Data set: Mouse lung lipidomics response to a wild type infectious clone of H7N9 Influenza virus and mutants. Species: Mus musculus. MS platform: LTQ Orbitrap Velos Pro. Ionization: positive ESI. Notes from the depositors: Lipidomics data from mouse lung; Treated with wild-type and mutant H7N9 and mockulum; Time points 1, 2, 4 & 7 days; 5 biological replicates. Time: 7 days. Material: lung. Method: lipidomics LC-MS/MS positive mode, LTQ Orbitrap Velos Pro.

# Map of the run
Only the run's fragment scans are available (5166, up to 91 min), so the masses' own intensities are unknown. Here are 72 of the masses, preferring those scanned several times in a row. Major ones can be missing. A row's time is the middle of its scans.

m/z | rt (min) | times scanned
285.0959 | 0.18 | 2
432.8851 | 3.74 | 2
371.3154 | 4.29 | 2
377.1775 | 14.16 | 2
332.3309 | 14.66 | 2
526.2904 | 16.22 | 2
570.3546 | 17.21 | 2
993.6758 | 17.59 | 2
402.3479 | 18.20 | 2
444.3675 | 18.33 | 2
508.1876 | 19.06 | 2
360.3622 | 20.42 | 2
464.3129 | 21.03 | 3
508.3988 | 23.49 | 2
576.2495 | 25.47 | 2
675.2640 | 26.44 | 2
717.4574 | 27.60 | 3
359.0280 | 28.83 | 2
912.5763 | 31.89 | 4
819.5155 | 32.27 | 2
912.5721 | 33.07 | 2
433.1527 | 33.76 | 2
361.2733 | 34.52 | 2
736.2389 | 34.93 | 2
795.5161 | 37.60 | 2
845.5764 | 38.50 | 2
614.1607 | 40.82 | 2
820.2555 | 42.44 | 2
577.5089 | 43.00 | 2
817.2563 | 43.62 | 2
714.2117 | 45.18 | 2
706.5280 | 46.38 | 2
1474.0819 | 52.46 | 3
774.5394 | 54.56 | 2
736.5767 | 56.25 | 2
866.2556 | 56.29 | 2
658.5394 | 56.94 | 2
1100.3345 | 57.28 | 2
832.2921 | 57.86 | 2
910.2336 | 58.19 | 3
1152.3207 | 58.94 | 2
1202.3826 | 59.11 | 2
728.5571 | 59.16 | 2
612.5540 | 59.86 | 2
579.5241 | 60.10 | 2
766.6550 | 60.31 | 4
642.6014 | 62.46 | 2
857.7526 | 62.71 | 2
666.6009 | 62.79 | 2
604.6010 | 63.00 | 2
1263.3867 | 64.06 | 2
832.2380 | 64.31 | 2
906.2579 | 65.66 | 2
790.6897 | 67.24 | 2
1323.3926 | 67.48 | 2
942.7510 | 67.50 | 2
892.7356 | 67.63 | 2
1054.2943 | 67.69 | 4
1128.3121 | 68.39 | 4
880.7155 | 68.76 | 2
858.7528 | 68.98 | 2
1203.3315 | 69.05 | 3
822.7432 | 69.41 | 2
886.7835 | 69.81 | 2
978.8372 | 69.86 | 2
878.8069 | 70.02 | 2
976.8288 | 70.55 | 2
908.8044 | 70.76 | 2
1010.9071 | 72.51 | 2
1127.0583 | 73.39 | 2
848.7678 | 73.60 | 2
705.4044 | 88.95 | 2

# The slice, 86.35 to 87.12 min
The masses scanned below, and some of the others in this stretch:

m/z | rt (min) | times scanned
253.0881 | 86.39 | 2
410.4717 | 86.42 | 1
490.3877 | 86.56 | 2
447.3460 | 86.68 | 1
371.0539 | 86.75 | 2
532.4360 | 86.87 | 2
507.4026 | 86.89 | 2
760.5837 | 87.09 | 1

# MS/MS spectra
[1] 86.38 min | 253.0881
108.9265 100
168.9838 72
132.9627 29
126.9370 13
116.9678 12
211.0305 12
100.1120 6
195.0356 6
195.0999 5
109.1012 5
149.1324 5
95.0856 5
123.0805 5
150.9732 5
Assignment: Low-mass fragments fit 149.1324 C11H17+, 109.1012 C8H13+.

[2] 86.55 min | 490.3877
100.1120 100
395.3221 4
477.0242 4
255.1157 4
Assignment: Ion formula probably C30H52NO4+.
Peaks: m/z 100.1120 C6H14N+

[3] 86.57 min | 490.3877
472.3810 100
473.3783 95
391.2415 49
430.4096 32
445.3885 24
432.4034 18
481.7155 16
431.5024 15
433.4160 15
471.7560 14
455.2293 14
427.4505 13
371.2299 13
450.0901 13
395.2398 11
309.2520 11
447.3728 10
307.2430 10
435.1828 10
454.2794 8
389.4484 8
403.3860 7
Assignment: Ion formula probably C30H52NO4+.

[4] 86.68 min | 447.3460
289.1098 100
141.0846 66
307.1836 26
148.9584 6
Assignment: Ion formula probably C28H47O4+. Much of the strong signal is not assigned to this ion.

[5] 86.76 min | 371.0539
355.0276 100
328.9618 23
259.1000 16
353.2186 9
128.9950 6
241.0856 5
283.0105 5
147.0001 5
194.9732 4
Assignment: Likely metal adduct ion. A better scan would help confirm this.

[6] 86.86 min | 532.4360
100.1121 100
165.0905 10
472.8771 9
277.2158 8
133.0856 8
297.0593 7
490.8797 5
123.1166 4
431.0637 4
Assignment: Ion formula probably C33H58NO4+. A better scan would help confirm this.
Peaks: m/z 100.1121 C6H14N+; m/z 123.1166 C9H15+; m/z 165.0905 C10H13O2+; m/z 277.2158 C18H29O2+

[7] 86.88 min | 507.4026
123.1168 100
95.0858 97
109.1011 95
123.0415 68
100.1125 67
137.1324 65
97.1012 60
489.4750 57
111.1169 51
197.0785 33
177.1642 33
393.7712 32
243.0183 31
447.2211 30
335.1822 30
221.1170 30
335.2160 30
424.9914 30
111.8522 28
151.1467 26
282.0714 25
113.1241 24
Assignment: Ion formula probably C31H55O5+.

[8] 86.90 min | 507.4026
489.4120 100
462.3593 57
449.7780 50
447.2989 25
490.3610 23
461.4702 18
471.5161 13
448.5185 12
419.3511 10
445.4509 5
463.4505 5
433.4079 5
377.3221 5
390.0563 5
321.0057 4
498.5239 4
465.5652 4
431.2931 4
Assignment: Ion formula probably C31H55O5+. A better scan would help confirm this. Much of the strong signal is not assigned to this ion.

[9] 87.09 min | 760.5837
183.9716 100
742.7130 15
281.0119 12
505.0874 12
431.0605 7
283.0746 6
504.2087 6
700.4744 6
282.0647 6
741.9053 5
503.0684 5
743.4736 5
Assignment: Composition C42H83NO8P+; not identified further. Much of the strong signal is not assigned to this ion.

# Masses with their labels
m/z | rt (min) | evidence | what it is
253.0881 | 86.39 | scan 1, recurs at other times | unassigned (perhaps background, or a peak's tail)
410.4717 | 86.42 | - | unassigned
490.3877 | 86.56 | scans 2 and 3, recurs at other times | tentatively C30H52NO4+ (perhaps background, or a peak's tail)
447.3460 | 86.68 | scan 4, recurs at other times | tentatively C28H47O4+ (the spectrum may be mixed) (perhaps background, or a peak's tail)
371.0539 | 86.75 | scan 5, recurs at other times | probably a metal adduct ion (perhaps background, or a peak's tail)
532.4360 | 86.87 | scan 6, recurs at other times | tentatively C33H58NO4+ (perhaps background, or a peak's tail)
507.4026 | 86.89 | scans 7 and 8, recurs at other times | tentatively C31H55O5+ (perhaps background, or a peak's tail)
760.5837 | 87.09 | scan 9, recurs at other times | probably C42H83NO8P+ (the spectrum may be mixed) (perhaps background, or a peak's tail)